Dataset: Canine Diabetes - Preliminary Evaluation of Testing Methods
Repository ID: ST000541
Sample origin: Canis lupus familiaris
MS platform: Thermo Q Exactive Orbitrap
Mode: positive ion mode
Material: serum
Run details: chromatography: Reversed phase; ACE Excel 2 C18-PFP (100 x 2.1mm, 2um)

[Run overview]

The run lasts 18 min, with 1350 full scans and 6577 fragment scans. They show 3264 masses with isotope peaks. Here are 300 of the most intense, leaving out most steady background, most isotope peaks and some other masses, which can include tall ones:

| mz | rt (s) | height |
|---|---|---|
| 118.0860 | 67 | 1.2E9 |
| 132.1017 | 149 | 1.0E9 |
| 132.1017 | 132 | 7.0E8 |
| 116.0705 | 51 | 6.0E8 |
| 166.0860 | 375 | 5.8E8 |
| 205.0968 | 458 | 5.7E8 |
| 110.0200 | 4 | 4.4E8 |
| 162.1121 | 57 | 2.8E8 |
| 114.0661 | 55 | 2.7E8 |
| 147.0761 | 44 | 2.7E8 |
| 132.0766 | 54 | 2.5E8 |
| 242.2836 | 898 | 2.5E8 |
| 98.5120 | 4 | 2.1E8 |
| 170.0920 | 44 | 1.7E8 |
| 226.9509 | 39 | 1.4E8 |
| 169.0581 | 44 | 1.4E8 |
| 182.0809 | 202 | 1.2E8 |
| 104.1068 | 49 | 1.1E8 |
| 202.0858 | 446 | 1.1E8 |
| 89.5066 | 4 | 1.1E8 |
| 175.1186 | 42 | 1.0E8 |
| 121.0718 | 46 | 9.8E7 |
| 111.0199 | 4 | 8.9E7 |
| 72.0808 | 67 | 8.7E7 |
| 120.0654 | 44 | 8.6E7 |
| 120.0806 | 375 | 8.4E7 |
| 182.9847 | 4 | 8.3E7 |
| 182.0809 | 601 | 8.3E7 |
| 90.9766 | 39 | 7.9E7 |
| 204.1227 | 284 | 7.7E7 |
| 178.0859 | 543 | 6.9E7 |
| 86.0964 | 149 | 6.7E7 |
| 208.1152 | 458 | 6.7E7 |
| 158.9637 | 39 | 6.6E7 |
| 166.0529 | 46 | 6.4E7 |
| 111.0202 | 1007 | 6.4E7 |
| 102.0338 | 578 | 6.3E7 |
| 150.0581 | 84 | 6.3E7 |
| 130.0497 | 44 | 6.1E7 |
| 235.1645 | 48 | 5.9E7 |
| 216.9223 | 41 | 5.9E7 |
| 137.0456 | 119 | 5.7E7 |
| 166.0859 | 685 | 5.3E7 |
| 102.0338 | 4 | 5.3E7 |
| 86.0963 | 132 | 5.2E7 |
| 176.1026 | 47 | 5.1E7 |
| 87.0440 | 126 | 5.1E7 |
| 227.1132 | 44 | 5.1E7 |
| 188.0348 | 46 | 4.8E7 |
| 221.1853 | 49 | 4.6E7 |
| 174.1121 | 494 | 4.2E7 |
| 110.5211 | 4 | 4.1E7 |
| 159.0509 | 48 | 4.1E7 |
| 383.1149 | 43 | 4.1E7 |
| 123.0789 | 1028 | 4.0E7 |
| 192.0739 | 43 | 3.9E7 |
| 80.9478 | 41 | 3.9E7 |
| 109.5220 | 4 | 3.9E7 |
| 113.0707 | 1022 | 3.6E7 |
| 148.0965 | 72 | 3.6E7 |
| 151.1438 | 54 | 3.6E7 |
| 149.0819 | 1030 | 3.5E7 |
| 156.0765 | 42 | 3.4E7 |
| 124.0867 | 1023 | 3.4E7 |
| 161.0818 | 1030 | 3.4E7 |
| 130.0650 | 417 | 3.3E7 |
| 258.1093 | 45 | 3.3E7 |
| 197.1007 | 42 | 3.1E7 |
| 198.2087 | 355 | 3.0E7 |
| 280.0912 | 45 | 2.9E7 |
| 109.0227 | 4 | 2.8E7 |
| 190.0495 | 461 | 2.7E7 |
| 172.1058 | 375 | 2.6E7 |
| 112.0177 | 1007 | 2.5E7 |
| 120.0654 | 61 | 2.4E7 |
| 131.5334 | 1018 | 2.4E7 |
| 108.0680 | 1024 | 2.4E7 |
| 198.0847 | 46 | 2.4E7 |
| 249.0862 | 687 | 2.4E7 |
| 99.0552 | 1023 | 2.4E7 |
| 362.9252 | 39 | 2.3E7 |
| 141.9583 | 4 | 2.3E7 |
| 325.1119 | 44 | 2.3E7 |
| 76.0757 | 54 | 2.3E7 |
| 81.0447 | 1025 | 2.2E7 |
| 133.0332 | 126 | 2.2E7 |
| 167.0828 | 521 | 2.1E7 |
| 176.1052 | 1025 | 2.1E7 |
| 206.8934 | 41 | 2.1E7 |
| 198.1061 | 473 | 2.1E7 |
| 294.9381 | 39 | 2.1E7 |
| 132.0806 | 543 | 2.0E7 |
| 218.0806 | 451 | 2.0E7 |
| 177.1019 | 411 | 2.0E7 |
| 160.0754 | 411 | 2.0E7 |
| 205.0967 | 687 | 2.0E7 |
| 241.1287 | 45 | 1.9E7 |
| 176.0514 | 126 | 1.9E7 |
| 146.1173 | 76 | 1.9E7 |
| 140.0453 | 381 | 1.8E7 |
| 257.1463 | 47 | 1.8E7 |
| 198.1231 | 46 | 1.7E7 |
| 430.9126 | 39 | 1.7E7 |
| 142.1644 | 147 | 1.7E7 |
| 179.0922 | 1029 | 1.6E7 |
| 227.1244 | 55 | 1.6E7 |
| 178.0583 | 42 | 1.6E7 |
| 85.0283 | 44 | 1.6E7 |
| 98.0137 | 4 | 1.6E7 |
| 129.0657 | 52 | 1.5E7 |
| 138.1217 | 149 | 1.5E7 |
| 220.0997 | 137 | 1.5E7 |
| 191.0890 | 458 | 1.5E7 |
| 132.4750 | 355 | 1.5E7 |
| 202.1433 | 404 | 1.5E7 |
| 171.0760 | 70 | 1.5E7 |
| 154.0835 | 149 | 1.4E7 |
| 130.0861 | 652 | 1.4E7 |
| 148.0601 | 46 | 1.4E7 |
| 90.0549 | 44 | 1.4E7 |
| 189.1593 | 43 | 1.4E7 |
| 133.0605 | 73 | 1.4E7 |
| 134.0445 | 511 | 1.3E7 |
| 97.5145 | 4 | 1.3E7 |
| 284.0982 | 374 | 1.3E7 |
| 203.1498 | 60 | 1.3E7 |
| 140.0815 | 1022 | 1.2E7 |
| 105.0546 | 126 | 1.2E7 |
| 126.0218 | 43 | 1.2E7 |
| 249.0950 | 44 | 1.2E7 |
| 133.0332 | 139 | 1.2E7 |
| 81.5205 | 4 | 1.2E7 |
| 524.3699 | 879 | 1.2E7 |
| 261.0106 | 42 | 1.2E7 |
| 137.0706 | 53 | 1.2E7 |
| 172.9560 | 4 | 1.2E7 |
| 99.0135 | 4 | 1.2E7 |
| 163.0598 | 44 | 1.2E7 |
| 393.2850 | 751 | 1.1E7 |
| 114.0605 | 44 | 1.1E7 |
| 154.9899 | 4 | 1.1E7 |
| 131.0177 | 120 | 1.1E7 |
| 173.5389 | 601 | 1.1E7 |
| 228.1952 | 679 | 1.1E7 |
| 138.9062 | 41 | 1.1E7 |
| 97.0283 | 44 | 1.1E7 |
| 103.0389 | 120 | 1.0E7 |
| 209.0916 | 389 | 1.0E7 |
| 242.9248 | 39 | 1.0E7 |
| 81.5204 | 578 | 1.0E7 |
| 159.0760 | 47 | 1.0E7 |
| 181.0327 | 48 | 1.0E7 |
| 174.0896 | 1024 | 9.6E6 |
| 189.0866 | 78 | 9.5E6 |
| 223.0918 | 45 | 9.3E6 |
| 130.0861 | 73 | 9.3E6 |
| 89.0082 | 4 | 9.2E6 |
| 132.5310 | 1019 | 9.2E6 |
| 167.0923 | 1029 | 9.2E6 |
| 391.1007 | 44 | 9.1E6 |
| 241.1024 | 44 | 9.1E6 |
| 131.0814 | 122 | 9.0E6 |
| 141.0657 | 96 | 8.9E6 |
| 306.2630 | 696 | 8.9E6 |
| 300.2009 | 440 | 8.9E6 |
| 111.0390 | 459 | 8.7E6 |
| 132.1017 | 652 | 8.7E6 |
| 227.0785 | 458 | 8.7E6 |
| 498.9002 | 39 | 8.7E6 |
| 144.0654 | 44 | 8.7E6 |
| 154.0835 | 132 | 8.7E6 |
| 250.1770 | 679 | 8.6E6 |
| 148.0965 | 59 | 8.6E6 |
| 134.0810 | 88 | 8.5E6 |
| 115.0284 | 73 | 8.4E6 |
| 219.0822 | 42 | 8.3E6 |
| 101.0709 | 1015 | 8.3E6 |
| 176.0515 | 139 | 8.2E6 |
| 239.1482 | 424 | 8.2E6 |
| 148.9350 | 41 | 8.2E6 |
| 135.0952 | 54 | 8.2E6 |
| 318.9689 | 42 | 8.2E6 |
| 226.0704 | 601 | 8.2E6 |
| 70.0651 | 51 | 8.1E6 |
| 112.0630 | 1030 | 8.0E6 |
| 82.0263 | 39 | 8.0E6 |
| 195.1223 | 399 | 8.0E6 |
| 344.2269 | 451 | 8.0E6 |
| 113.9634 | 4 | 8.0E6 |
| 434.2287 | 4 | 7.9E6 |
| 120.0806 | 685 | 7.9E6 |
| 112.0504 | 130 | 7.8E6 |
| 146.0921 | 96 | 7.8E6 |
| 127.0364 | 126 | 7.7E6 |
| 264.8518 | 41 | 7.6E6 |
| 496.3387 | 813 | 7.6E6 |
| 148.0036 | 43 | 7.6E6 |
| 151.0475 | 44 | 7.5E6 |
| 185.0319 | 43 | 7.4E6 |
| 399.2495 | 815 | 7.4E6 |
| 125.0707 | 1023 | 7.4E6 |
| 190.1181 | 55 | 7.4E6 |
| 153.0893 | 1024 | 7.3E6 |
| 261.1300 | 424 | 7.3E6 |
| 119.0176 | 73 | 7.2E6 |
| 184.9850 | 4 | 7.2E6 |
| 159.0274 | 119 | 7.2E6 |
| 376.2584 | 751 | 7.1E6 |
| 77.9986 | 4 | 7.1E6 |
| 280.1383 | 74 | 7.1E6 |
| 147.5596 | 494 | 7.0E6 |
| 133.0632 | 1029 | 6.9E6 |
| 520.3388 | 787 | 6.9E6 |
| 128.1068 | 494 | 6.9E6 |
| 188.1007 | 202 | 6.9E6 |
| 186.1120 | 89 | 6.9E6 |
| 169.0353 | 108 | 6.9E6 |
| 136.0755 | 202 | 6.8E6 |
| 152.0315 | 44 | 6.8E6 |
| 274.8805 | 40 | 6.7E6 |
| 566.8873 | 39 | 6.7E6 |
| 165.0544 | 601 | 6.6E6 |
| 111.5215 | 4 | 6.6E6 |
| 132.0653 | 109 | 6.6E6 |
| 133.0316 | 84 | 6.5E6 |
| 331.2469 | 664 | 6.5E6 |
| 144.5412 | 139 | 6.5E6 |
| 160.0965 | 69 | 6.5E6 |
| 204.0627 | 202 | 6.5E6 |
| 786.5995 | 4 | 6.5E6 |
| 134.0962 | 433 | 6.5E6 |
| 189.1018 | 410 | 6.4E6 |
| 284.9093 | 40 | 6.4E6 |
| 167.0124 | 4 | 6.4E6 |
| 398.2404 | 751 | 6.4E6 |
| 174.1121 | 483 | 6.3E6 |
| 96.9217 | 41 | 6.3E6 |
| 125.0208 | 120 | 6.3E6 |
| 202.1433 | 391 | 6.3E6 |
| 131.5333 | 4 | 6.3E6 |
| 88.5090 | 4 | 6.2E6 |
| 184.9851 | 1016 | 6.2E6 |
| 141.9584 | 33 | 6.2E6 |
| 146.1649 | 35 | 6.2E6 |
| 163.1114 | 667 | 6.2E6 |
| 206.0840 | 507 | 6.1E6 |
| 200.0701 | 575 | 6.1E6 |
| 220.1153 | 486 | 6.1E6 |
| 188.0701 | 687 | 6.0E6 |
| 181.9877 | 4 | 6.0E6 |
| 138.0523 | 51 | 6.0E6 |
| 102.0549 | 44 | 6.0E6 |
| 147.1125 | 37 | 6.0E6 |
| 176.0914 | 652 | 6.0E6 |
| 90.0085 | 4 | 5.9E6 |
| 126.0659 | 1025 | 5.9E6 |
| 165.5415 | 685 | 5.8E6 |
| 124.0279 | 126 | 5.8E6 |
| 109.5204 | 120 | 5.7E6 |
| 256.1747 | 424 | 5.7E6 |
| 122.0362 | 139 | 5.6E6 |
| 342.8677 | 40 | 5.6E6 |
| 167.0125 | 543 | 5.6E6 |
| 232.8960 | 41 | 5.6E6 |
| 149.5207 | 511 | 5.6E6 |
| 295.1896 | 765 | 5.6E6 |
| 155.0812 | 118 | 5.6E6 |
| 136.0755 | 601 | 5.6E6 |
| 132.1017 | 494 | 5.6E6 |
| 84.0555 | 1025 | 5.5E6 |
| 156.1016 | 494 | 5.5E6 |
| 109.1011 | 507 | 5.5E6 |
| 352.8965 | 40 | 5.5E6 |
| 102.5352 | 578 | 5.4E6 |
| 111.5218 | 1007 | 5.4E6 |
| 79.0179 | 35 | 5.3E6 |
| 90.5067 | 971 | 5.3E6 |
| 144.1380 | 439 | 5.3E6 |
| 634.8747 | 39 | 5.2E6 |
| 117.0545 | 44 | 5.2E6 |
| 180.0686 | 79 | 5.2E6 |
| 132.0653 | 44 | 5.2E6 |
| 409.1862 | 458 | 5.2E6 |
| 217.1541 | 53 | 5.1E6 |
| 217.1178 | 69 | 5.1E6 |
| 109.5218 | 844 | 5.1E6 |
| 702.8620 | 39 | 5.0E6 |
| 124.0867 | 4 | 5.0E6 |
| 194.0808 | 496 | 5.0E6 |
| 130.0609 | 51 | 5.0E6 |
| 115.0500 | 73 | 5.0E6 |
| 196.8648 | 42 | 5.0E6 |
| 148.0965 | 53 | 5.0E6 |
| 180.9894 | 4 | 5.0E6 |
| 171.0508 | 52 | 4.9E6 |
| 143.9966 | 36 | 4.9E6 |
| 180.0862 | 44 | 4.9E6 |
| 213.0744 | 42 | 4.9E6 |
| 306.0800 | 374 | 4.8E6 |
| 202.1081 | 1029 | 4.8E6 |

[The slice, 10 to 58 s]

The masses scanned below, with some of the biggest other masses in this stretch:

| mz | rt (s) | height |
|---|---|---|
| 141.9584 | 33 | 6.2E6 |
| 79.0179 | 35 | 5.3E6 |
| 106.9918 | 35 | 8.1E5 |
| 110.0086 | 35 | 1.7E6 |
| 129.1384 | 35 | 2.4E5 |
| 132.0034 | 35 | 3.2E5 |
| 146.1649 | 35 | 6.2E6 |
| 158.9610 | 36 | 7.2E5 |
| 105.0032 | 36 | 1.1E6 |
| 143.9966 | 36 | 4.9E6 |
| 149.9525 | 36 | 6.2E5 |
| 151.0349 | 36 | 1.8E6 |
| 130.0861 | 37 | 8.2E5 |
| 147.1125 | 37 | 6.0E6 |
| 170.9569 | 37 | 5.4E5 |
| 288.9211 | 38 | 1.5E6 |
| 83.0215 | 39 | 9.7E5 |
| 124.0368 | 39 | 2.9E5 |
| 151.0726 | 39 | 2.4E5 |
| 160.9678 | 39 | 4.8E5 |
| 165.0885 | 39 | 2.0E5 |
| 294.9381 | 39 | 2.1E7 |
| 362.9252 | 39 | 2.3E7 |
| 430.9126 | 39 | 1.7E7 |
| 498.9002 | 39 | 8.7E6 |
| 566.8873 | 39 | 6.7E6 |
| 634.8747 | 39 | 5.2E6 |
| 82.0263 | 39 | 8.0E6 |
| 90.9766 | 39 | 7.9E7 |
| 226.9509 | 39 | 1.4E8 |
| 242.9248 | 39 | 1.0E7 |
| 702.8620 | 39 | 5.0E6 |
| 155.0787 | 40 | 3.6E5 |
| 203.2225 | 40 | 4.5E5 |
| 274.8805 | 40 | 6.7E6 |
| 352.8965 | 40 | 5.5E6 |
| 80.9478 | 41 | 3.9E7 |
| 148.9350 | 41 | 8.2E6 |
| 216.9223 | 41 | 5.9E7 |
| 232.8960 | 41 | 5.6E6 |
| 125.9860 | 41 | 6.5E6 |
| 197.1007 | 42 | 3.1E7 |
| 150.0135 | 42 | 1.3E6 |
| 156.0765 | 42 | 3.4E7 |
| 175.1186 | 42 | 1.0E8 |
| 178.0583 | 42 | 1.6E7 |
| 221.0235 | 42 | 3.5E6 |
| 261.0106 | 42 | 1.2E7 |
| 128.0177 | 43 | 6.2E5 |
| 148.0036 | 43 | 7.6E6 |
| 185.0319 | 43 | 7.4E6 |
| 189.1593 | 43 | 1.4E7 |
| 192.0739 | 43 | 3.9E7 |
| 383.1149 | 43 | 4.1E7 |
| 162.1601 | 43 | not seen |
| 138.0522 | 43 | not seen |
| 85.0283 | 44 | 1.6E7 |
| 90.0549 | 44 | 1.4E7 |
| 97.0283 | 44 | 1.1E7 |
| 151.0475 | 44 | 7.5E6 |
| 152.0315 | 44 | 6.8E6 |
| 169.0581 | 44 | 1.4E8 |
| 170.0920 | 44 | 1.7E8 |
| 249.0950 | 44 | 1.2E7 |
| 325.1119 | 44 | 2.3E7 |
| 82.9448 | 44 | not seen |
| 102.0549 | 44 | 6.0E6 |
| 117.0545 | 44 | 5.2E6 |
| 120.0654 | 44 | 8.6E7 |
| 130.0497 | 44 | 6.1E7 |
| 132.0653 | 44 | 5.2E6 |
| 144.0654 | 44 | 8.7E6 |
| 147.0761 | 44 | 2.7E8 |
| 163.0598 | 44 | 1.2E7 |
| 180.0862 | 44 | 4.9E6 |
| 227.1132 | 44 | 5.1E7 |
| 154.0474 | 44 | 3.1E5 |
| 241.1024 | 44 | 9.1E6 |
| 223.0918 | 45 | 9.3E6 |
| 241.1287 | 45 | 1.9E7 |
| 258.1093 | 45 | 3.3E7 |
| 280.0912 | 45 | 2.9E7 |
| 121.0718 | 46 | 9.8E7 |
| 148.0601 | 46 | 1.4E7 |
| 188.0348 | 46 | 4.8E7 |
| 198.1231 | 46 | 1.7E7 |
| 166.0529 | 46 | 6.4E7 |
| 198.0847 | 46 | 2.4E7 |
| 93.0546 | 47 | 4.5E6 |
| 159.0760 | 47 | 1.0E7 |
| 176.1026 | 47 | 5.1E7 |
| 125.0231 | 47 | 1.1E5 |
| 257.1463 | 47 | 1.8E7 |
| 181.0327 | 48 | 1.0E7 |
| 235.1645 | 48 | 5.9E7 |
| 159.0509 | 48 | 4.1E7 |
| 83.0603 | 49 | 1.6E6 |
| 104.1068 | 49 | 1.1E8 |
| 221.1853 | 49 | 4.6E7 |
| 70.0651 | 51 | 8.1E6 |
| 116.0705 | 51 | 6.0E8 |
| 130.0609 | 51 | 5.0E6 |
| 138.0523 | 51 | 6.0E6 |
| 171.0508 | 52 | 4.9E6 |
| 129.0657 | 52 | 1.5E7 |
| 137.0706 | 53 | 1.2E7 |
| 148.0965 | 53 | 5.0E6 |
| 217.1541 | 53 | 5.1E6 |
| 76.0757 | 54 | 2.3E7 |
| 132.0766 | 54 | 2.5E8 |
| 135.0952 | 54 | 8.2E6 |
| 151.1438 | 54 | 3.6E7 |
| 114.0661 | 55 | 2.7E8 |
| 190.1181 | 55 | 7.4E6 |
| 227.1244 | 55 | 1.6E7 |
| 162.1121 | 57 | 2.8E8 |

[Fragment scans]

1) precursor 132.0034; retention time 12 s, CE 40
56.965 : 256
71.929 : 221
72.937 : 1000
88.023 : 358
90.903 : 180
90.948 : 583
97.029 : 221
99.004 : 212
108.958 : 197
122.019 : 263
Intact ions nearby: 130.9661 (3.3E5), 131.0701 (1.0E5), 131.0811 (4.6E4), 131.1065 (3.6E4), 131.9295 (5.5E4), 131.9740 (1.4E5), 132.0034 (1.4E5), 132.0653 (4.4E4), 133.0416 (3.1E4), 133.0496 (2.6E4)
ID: Reads as inorganic or metal-containing ion. The spectrum may be mixed.

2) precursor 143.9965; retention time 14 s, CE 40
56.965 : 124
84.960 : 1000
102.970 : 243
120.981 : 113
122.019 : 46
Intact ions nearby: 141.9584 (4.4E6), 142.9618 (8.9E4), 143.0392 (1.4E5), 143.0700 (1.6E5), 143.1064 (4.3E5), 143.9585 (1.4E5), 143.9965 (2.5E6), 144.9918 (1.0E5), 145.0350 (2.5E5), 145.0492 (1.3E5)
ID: Likely calcium adduct ion: CaC4H5N2Na+.

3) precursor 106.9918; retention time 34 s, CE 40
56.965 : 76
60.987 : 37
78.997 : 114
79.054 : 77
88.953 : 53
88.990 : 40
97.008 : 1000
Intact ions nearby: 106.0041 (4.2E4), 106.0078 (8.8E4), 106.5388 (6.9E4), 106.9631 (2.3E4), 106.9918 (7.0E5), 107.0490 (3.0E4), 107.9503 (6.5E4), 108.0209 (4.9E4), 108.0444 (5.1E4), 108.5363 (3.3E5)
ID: Likely aluminium adduct ion: AlCH4O4+.

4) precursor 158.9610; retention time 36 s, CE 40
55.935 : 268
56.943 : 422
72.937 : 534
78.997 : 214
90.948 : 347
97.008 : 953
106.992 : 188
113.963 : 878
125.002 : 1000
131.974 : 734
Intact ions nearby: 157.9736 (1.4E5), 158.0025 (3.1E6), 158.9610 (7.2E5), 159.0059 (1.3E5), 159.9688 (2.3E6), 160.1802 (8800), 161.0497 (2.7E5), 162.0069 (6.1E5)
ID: Reads as inorganic or metal-containing ion.

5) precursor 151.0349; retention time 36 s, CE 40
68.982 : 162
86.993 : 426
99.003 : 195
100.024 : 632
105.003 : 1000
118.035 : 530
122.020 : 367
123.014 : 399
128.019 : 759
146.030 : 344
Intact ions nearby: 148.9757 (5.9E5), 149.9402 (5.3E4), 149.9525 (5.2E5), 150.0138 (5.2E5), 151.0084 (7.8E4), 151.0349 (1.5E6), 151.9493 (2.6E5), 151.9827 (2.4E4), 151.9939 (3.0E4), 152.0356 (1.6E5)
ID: Likely magnesium adduct ion: MgC5H7N2O2+.

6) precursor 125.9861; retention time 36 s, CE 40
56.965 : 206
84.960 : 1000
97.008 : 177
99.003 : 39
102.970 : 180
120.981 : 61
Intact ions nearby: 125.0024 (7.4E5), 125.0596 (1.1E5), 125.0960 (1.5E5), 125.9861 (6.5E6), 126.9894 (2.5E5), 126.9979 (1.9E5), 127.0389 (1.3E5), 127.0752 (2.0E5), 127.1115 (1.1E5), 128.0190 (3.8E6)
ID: Reads as inorganic or metal-containing ion.

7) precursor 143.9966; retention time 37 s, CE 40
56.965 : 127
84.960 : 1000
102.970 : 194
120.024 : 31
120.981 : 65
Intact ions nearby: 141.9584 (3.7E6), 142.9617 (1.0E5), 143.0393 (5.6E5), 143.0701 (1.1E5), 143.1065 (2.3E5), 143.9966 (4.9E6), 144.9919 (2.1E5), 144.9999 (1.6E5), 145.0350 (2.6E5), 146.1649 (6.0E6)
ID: Likely calcium adduct ion: CaC4H5N2Na+.

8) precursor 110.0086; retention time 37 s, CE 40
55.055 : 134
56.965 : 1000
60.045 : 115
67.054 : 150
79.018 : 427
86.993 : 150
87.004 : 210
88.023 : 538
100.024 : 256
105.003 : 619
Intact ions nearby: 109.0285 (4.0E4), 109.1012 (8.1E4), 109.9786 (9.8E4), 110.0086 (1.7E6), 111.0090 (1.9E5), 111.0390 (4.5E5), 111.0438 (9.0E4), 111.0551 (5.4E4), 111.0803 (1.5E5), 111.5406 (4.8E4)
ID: Likely magnesium adduct ion: MgC3H4NO2+.

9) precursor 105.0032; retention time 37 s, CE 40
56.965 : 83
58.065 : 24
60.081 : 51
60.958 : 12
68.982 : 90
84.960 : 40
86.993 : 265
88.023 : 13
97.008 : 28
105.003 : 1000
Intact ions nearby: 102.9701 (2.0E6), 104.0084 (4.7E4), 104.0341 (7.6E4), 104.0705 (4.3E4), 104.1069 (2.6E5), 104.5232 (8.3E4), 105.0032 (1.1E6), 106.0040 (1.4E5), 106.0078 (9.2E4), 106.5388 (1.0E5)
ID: Precursor loses H2O to 86.993, 2 H2O to 68.982. No confident formula. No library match.

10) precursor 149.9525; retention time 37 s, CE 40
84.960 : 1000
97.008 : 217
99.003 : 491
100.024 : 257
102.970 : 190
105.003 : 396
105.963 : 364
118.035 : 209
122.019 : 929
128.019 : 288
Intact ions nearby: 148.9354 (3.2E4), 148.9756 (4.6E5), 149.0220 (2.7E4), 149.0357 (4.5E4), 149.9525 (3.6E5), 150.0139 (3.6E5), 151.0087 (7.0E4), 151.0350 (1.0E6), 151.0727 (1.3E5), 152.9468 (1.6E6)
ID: Precursor loses CO2 to 105.963. No confident formula. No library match. The spectrum may be mixed.

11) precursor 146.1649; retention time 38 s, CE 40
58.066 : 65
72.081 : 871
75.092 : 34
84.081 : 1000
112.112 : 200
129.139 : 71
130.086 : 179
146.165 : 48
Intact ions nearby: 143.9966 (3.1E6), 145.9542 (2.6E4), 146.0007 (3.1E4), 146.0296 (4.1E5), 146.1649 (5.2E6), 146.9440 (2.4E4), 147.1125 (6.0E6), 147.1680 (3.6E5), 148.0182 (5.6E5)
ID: Level 2: spermidine | C7H19N3 | [M+H]+ | NCCCCNCCCN.
Annotated peaks:
  146.165 C7H20N3+ precursor
  129.139 C7H17N2+ loss of NH3
  75.092 C3H11N2+ loss of C4H9N
  72.081 C4H10N+ (piece *CCCCN)
  58.066 C3H8N+ loss of C4H12N2

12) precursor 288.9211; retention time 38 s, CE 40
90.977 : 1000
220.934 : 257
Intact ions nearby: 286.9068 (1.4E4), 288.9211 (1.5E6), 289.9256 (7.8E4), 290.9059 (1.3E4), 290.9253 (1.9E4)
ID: Reads as inorganic or metal-containing ion.

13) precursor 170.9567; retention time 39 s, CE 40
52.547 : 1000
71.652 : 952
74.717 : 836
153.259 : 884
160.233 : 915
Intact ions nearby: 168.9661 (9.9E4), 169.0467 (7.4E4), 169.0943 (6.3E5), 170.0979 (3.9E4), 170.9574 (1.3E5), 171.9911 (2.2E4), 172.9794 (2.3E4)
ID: Reads as inorganic or metal-containing ion. A better scan would help confirm this.

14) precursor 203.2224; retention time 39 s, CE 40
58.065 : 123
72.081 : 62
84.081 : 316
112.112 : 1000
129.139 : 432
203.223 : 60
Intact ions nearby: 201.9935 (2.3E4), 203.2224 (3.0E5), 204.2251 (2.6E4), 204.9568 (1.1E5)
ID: [M+H]+ of Spermine (C10H26N4); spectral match. NCCCNCCCCNCCCN Isomers are not excluded.
Annotated peaks:
  203.223 C10H27N4+ precursor
  129.139 C7H17N2+ (piece *CCCCNCCCN)
  84.081 C5H10N+
  72.081 C4H10N+
  58.065 C3H8N+

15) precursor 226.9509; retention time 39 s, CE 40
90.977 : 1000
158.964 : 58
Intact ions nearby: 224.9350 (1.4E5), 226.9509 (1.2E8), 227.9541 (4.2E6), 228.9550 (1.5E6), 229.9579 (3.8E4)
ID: Reads as salt cluster ion.

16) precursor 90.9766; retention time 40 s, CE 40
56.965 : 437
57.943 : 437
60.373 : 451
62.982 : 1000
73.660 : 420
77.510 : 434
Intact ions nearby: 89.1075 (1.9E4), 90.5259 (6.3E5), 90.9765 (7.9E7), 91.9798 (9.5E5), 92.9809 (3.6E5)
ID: Reads as salt cluster ion. A better scan would help confirm this.

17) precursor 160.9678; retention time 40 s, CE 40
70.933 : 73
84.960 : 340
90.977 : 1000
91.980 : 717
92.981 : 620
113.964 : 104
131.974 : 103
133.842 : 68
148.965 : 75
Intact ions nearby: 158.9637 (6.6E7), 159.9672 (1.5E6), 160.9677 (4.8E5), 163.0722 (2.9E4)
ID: Reads as inorganic or metal-containing ion.

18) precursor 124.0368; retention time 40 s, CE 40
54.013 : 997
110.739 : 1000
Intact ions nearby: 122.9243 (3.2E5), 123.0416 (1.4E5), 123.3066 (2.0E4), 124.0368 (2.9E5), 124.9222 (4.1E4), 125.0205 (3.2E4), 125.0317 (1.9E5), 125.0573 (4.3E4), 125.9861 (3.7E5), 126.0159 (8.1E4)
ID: Best ion formula, uncertain: C4H7NNaO2+. Another ion of the same compound would help confirm this. Some main peaks are unassigned, so the spectrum may be mixed.

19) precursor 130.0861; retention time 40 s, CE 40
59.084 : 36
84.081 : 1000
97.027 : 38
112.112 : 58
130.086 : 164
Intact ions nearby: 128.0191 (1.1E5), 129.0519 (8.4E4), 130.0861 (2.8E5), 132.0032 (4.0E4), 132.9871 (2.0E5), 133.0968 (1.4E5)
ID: C6H12NO2+; most likely C6H11NO2 as [M+H]+. No structure assigned. Likely class: Carboxylic acids and derivatives.
Structure candidates for C6H11NO2 [M+H]+, most likely first:
  Pipecolic acid, O=C(O)C1CCCCN1: 0.10
  something else: 0.90
Annotated peaks:
  130.086 C6H12NO2+ precursor
  84.081 C5H10N+ loss of CH2O2

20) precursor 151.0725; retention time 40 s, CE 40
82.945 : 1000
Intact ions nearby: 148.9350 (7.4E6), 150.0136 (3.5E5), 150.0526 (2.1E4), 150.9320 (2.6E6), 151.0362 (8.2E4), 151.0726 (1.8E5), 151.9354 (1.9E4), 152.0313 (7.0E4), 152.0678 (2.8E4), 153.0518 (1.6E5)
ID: Best ion formula, uncertain: C7H12NaO2+. Another ion of the same compound would help confirm this. Some main peaks are unassigned, so the spectrum may be mixed. The spectrum may be mixed.

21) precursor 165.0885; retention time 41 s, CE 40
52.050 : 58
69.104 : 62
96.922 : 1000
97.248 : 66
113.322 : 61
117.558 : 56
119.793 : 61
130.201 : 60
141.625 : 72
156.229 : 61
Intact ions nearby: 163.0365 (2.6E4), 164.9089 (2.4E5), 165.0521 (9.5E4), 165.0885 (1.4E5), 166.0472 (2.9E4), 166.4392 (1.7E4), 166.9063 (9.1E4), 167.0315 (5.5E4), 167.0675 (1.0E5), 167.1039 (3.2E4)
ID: Best ion formula, uncertain: C8H14NaO2+. Another ion of the same compound would help confirm this. Some main peaks are unassigned, so the spectrum may be mixed. The spectrum may be mixed.

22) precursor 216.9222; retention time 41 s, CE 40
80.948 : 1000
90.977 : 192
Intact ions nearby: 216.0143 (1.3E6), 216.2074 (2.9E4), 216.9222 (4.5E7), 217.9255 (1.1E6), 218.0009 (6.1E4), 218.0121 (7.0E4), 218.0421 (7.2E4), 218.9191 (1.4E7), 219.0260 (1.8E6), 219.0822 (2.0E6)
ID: Likely salt cluster ion: C2O2ClF3Na3+.

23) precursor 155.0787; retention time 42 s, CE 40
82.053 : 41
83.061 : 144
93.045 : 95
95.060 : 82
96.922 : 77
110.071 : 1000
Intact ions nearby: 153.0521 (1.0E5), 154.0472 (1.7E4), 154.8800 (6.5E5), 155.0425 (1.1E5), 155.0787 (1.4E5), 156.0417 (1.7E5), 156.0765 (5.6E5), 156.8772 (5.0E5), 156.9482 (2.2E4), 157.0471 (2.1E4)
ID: Best ion formula, uncertain: C5H12N2NaO2+. The spectrum may be mixed.

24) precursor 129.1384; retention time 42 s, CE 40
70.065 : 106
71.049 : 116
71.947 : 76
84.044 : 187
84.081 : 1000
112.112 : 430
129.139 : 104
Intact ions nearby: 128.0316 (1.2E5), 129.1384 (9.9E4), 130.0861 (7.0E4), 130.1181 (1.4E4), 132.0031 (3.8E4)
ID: Elutes with scan 11, and together they fit one molecule, C7H19N3, as [M+H]+ there and [M+H-NH3]+ here. So this ion is probably C7H17N2+.
Annotated peaks:
  129.139 C7H17N2+ precursor
  112.112 C7H14N+ loss of NH3
  84.081 C5H10N+ loss of C2H7N
  70.065 C4H8N+ loss of C3H9N

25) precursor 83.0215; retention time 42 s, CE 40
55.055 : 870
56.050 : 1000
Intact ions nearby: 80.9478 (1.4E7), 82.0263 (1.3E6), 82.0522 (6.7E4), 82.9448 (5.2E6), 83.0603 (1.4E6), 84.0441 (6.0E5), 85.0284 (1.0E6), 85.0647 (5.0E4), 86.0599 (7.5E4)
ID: Best ion formula, uncertain: CH4N2NaO+. The spectrum may be mixed.

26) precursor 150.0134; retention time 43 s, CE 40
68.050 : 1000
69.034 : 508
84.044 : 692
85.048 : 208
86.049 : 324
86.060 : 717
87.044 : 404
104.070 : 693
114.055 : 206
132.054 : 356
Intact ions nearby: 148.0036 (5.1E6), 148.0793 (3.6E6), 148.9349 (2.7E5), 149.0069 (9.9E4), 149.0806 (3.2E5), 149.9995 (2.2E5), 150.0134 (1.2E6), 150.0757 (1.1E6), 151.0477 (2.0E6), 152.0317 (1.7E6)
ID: Reads as inorganic or metal-containing ion. A better scan would help confirm this. The spectrum may be mixed.

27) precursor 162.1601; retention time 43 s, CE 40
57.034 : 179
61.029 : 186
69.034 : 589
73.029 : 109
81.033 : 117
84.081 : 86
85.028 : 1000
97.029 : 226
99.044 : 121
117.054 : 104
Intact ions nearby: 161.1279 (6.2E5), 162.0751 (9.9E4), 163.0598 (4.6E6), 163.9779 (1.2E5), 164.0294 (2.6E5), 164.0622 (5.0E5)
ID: No confident formula. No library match.

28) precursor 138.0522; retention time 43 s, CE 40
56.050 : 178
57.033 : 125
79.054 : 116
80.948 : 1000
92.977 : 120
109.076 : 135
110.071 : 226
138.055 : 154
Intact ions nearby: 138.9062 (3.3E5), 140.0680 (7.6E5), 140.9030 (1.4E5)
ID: Best ion formula, uncertain: C5H9NNaO2+. Another ion of the same compound would help confirm this. Some main peaks are unassigned, so the spectrum may be mixed.

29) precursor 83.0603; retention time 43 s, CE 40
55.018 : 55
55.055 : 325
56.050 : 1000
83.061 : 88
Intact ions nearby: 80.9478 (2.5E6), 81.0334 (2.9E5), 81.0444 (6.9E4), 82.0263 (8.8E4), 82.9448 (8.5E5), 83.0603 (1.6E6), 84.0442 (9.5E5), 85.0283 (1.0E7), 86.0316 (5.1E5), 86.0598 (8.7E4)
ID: Composition C4H7N2+; not identified further. May be an in-source fragment.
Annotated peaks:
  83.061 C4H7N2+ precursor
  56.050 C3H6N+ loss of HCN

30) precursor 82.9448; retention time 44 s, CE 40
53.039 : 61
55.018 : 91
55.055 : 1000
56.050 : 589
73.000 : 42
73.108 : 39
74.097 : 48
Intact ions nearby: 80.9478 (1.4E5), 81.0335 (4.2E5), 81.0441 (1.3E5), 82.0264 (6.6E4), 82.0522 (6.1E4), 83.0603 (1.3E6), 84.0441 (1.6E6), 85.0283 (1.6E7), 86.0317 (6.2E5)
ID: No confident formula. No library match.

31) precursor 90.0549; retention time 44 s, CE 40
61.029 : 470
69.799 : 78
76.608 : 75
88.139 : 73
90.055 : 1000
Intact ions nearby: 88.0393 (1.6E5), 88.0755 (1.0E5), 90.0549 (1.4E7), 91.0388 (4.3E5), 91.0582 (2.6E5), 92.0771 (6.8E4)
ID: Composition C3H8NO2+; not identified further. A better scan would help confirm this.
Annotated peaks:
  90.055 C3H8NO2+ precursor
  61.029 C2H5O2+ loss of CH3N

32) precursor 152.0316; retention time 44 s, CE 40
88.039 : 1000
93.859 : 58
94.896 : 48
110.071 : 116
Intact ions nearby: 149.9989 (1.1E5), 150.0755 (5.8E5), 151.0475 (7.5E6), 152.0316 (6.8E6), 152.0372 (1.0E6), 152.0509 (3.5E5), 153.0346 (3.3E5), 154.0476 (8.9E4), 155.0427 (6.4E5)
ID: Best ion formula, uncertain: C5H7NNaO3+.
Structure candidates for C5H7NO3 [M+Na]+, most likely first:
  Pyroglutamic acid, O=C1CCC(C(=O)O)N1: 0.11
  something else: 0.89
Annotated peaks:
  88.039 C3H6NO2+ loss of C2HNaO

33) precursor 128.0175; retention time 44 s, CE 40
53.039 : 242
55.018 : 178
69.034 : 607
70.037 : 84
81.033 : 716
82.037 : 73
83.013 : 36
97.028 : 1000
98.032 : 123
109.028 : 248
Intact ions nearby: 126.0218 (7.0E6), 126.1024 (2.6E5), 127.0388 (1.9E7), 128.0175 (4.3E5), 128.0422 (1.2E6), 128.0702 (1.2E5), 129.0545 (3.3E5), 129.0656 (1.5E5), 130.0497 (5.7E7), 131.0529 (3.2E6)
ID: No confident formula. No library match. The spectrum may be mixed.

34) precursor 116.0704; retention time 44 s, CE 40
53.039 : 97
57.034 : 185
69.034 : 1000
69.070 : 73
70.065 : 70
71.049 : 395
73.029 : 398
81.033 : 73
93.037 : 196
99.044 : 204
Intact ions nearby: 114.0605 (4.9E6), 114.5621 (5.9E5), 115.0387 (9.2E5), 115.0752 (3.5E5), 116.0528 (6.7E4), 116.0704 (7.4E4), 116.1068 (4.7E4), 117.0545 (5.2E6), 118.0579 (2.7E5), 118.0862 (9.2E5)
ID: Best ion formula, uncertain: C5H10NO2+. May be an in-source fragment. The spectrum may be mixed.
Annotated peaks:
  99.044 C5H7O2+ loss of NH3
  81.033 C5H5O+ loss of H2O + NH3
  73.029 C3H5O2+ loss of C2H5N
  71.049 C4H7O+ loss of CH3NO
  70.065 C4H8N+ loss of CH2O2
  69.034 C4H5O+ loss of CH5NO
  57.034 C3H5O+ loss of C2H5NO
  53.039 C4H5+ loss of CH5NO2

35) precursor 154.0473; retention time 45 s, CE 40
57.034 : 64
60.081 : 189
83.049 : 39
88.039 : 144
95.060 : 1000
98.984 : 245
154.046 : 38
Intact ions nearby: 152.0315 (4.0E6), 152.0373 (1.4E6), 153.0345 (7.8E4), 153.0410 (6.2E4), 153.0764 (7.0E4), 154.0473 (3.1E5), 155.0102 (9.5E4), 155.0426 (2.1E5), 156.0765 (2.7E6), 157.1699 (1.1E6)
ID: Best ion formula, uncertain: C5H9NNaO3+. Another ion of the same compound would help confirm this. Some main peaks are unassigned, so the spectrum may be mixed.

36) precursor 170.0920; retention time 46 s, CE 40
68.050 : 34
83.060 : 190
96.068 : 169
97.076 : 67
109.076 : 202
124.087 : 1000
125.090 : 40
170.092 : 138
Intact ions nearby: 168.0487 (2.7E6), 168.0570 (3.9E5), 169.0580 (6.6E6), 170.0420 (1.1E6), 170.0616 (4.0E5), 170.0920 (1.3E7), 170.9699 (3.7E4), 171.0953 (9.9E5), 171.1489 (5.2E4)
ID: Putatively 1-Methyl-L-histidine (C7H11N3O2, [M+H]+): Cn1cnc(CC(N)C(=O)O)c1 Ambiguous: alpha-Methylhistidine (CC(N)(Cc1c[nH]cn1)C(=O)O) fits too.
Annotated peaks:
  170.092 C7H12N3O2+ precursor
  124.087 C6H10N3+ loss of CH2O2
  109.076 C6H9N2+ loss of CH3NO2
  97.076 C5H9N2+ loss of C2H3NO2
  83.060 C4H7N2+ loss of C3H5NO2
  68.050 C4H6N+

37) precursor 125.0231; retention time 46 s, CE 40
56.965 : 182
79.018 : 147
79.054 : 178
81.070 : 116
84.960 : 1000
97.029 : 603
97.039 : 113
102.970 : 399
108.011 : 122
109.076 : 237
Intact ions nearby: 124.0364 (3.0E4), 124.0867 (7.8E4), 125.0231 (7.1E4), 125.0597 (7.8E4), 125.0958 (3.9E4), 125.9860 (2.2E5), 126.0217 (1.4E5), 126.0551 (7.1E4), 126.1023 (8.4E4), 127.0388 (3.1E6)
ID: Best ion formula, uncertain: C6H5O3+. Some main peaks are unassigned, so the spectrum may be mixed. The spectrum may be mixed.

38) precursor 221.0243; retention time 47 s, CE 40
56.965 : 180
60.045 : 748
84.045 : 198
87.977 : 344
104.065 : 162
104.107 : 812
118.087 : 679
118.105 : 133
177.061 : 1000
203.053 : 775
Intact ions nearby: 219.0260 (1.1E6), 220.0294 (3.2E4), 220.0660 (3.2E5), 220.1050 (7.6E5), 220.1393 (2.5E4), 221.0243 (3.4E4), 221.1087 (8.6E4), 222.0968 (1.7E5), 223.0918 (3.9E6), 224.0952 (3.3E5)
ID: No confident formula. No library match. The spectrum may be mixed.

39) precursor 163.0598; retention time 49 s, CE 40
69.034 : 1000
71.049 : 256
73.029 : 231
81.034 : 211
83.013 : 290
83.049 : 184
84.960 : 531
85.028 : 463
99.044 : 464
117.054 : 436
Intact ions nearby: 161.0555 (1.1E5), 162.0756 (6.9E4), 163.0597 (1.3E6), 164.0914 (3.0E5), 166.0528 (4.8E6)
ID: Composition C6H11O5+; not identified further.
Annotated peaks:
  117.054 C5H9O3+ loss of CH2O2
  99.044 C5H7O2+ loss of CH2O2 + H2O
  85.028 C4H5O2+ loss of C2H6O3
  83.049 C5H7O+ loss of CH4O4
  83.013 C4H3O2+
  81.034 C5H5O+
  73.029 C3H5O2+ loss of C3H6O3
  71.049 C4H7O+ loss of C2H4O4
  69.034 C4H5O+ loss of C2H6O4

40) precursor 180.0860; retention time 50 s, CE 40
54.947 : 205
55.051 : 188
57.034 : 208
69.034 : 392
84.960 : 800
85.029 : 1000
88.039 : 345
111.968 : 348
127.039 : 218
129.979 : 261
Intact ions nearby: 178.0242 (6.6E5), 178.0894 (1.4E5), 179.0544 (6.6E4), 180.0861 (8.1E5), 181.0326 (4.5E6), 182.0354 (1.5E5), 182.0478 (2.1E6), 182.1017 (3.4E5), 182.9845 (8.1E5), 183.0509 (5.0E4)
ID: Composition C6H14NO5+; not identified further.
Annotated peaks:
  127.039 C6H7O3+ loss of 2 H2O + NH3
  85.029 C4H5O2+
  69.034 C4H5O+
  57.034 C3H5O+

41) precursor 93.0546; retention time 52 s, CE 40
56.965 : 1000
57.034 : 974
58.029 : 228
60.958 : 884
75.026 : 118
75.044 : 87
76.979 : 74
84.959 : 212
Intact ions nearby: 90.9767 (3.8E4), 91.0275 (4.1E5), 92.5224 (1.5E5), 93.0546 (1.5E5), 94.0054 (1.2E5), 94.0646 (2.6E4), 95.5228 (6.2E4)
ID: C3H9O3+; most likely C3H8O3 as [M+H]+. No structure assigned. Some main peaks are unassigned, so the spectrum may be mixed.

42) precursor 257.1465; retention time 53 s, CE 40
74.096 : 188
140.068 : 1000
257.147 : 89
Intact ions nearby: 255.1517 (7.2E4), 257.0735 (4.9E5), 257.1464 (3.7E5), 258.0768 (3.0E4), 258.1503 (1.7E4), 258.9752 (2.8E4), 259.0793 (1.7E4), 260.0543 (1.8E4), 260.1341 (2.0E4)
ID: Composition C10H22N2NaO4+; not identified further.
Annotated peaks:
  257.147 C10H22N2NaO4+ precursor
  140.068 C5H11NNaO2+
  74.096 C4H12N+

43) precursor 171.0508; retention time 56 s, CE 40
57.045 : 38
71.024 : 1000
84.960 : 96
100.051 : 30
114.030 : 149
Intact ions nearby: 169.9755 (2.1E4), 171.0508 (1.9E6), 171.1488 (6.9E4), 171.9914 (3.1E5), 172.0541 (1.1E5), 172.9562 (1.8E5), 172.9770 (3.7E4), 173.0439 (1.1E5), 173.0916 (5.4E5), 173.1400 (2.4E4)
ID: C5H7N4O3+; most likely C5H6N4O3 as [M+H]+. No structure assigned.
Annotated peaks:
  114.030 C3H4N3O2+ loss of C2H3NO
  71.024 C2H3N2O+

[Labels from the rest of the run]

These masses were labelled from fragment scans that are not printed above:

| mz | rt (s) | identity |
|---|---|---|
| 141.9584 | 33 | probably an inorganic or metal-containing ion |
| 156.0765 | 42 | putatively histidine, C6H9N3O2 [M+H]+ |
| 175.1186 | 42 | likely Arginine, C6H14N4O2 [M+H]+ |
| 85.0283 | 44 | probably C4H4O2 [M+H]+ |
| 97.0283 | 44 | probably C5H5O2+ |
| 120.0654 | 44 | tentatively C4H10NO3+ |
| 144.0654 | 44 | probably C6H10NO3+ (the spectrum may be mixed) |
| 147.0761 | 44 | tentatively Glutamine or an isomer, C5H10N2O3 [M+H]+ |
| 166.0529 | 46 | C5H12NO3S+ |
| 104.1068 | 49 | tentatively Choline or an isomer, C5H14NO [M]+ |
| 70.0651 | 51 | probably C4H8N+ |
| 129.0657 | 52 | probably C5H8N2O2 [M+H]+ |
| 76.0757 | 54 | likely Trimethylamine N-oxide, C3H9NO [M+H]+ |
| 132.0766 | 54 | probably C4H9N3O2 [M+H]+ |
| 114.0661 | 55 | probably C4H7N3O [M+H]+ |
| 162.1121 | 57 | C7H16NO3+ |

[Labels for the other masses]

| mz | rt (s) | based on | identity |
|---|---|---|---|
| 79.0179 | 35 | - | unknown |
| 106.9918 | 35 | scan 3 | probably an aluminium adduct ion |
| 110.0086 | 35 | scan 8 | probably a magnesium adduct ion |
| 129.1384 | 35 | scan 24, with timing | probably [M+H-NH3]+ of the molecule that gives 146.1649 (putatively spermidine) |
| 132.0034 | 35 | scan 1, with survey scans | probably an isotope peak of 130.0078 |
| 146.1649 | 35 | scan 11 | putatively spermidine, C7H19N3 [M+H]+ |
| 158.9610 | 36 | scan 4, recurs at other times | probably an inorganic or metal-containing ion (perhaps background, or a peak's tail) |
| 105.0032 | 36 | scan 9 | unknown |
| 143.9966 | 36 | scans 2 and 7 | probably a calcium adduct ion |
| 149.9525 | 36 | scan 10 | unknown |
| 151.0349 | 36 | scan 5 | probably a magnesium adduct ion |
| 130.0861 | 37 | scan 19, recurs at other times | probably C6H11NO2 [M+H]+ (perhaps background, or a peak's tail) |
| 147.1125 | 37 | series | likely an ethoxylated polymer, in a series with steps of C2H4O |
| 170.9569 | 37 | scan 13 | probably an inorganic or metal-containing ion |
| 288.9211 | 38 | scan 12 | probably an inorganic or metal-containing ion |
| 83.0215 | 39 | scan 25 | tentatively CH4N2NaO+ (the spectrum may be mixed) |
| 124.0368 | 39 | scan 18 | tentatively C4H7NNaO2+ (the spectrum may be mixed) |
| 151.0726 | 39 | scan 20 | tentatively C7H12NaO2+ (the spectrum may be mixed) |
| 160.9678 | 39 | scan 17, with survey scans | probably an isotope peak of 158.9637 |
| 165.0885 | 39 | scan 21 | tentatively C8H14NaO2+ (the spectrum may be mixed) |
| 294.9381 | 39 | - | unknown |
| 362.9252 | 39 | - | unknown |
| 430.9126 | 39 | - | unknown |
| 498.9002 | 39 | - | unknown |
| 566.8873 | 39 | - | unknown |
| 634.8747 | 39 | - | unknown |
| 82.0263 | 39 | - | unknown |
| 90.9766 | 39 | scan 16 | probably a salt cluster ion |
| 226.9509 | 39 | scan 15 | probably a salt cluster ion |
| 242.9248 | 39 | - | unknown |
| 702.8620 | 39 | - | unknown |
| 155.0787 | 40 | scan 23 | tentatively C5H12N2NaO2+ (the spectrum may be mixed) |
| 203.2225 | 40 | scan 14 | putatively Spermine, C10H26N4 [M+H]+ |
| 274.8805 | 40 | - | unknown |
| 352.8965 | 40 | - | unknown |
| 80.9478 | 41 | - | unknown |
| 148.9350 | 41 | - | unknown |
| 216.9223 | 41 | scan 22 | probably a salt cluster ion |
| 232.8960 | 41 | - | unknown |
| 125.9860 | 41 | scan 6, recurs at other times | probably an inorganic or metal-containing ion (perhaps background, or a peak's tail) |
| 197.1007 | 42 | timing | probably [M+Na]+ of the molecule that gives 175.1186 (likely Arginine) |
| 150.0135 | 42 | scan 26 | probably an inorganic or metal-containing ion |
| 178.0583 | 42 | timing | probably [M+Na]+ of the molecule that gives 156.0765 (putatively histidine) |
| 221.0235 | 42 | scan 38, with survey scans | probably an isotope peak of 219.0260 |
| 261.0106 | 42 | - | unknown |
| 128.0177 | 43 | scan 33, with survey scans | probably an isotope peak of 126.0218 |
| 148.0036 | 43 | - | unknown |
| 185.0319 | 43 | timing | probably [M+K]+ of the molecule that gives 147.0761 (tentatively Glutamine or an isomer) |
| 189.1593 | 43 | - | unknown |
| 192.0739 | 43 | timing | probably [M+Na]+ of the molecule that gives 170.0920 (putatively 1-Methyl-L-histidine or an isomer) |
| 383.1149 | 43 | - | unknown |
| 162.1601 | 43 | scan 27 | unknown |
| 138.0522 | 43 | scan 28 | tentatively C5H9NNaO2+ (the spectrum may be mixed) (not in the survey scan, so doubtful) |
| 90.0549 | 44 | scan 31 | probably C3H8NO2+ |
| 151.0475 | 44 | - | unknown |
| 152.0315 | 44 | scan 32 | tentatively C5H7NNaO3+ |
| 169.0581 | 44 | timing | probably [M+Na]+ of the molecule that gives 147.0761 (tentatively Glutamine or an isomer) |
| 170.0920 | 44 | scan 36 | putatively 1-Methyl-L-histidine or an isomer, C7H11N3O2 [M+H]+ |
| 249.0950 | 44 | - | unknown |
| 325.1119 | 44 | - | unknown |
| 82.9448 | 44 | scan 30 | unknown |
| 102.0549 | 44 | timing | probably [M+NH4]+ of the molecule that gives 85.0283 (C4H4O2) |
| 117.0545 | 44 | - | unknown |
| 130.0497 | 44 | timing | probably [M+H-NH3]+ of the molecule that gives 147.0761 (tentatively Glutamine or an isomer) |
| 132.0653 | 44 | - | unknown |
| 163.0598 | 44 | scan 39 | C6H11O5+ |
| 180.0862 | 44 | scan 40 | C6H14NO5+ |
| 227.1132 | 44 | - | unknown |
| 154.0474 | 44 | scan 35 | tentatively C5H9NNaO3+ (the spectrum may be mixed) |
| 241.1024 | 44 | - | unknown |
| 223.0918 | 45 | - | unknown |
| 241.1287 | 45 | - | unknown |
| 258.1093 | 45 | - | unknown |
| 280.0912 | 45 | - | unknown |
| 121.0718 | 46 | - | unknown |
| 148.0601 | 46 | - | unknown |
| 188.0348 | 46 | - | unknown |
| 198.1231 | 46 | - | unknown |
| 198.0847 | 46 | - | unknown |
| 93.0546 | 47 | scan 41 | probably C3H8O3 [M+H]+ (the spectrum may be mixed) |
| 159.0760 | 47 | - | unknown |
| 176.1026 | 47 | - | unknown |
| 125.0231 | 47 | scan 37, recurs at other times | tentatively C6H5O3+ (the spectrum may be mixed) (perhaps background, or a peak's tail) |
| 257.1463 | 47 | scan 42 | C10H22N2NaO4+ |
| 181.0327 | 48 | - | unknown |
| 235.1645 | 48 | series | likely an ethoxylated polymer, in a series with steps of C2H4O |
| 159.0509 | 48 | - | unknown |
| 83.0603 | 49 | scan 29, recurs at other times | C4H7N2+ (perhaps background, or a peak's tail) |
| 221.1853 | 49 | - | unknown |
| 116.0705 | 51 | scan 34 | tentatively C5H10NO2+ (the spectrum may be mixed) |
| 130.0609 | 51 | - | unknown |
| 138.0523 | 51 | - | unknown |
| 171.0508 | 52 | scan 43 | probably C5H6N4O3 [M+H]+ |
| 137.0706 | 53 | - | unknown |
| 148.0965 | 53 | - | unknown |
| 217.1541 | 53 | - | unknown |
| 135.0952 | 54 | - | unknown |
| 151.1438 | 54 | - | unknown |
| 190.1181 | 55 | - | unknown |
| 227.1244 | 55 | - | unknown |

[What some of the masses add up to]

- At 35 s, 2 masses probably come from one molecule, putatively spermidine (C7H19N3): 146.1649 [M+H]+ and 129.1384 [M+H-NH3]+.
- At 42 s, 2 masses probably come from one molecule, likely Arginine (C6H14N4O2): 175.1186 [M+H]+ and 197.1007 [M+Na]+.
- At 42 s, 2 masses probably come from one molecule, putatively histidine (C6H9N3O2): 156.0765 [M+H]+ and 178.0583 [M+Na]+.
- At 44 s, 2 masses probably come from one molecule, putatively 1-Methyl-L-histidine or an isomer (C7H11N3O2): 170.0920 [M+H]+ and 192.0739 [M+Na]+.
- At 44 s, 2 masses probably come from one molecule, C4H4O2: 85.0283 [M+H]+ and 102.0549 [M+NH4]+.
- At 44 s, 4 masses probably come from one molecule, tentatively Glutamine or an isomer (C5H10N2O3): 147.0761 [M+H]+, 169.0581 [M+Na]+, 185.0319 [M+K]+ and 130.0497 [M+H-NH3]+.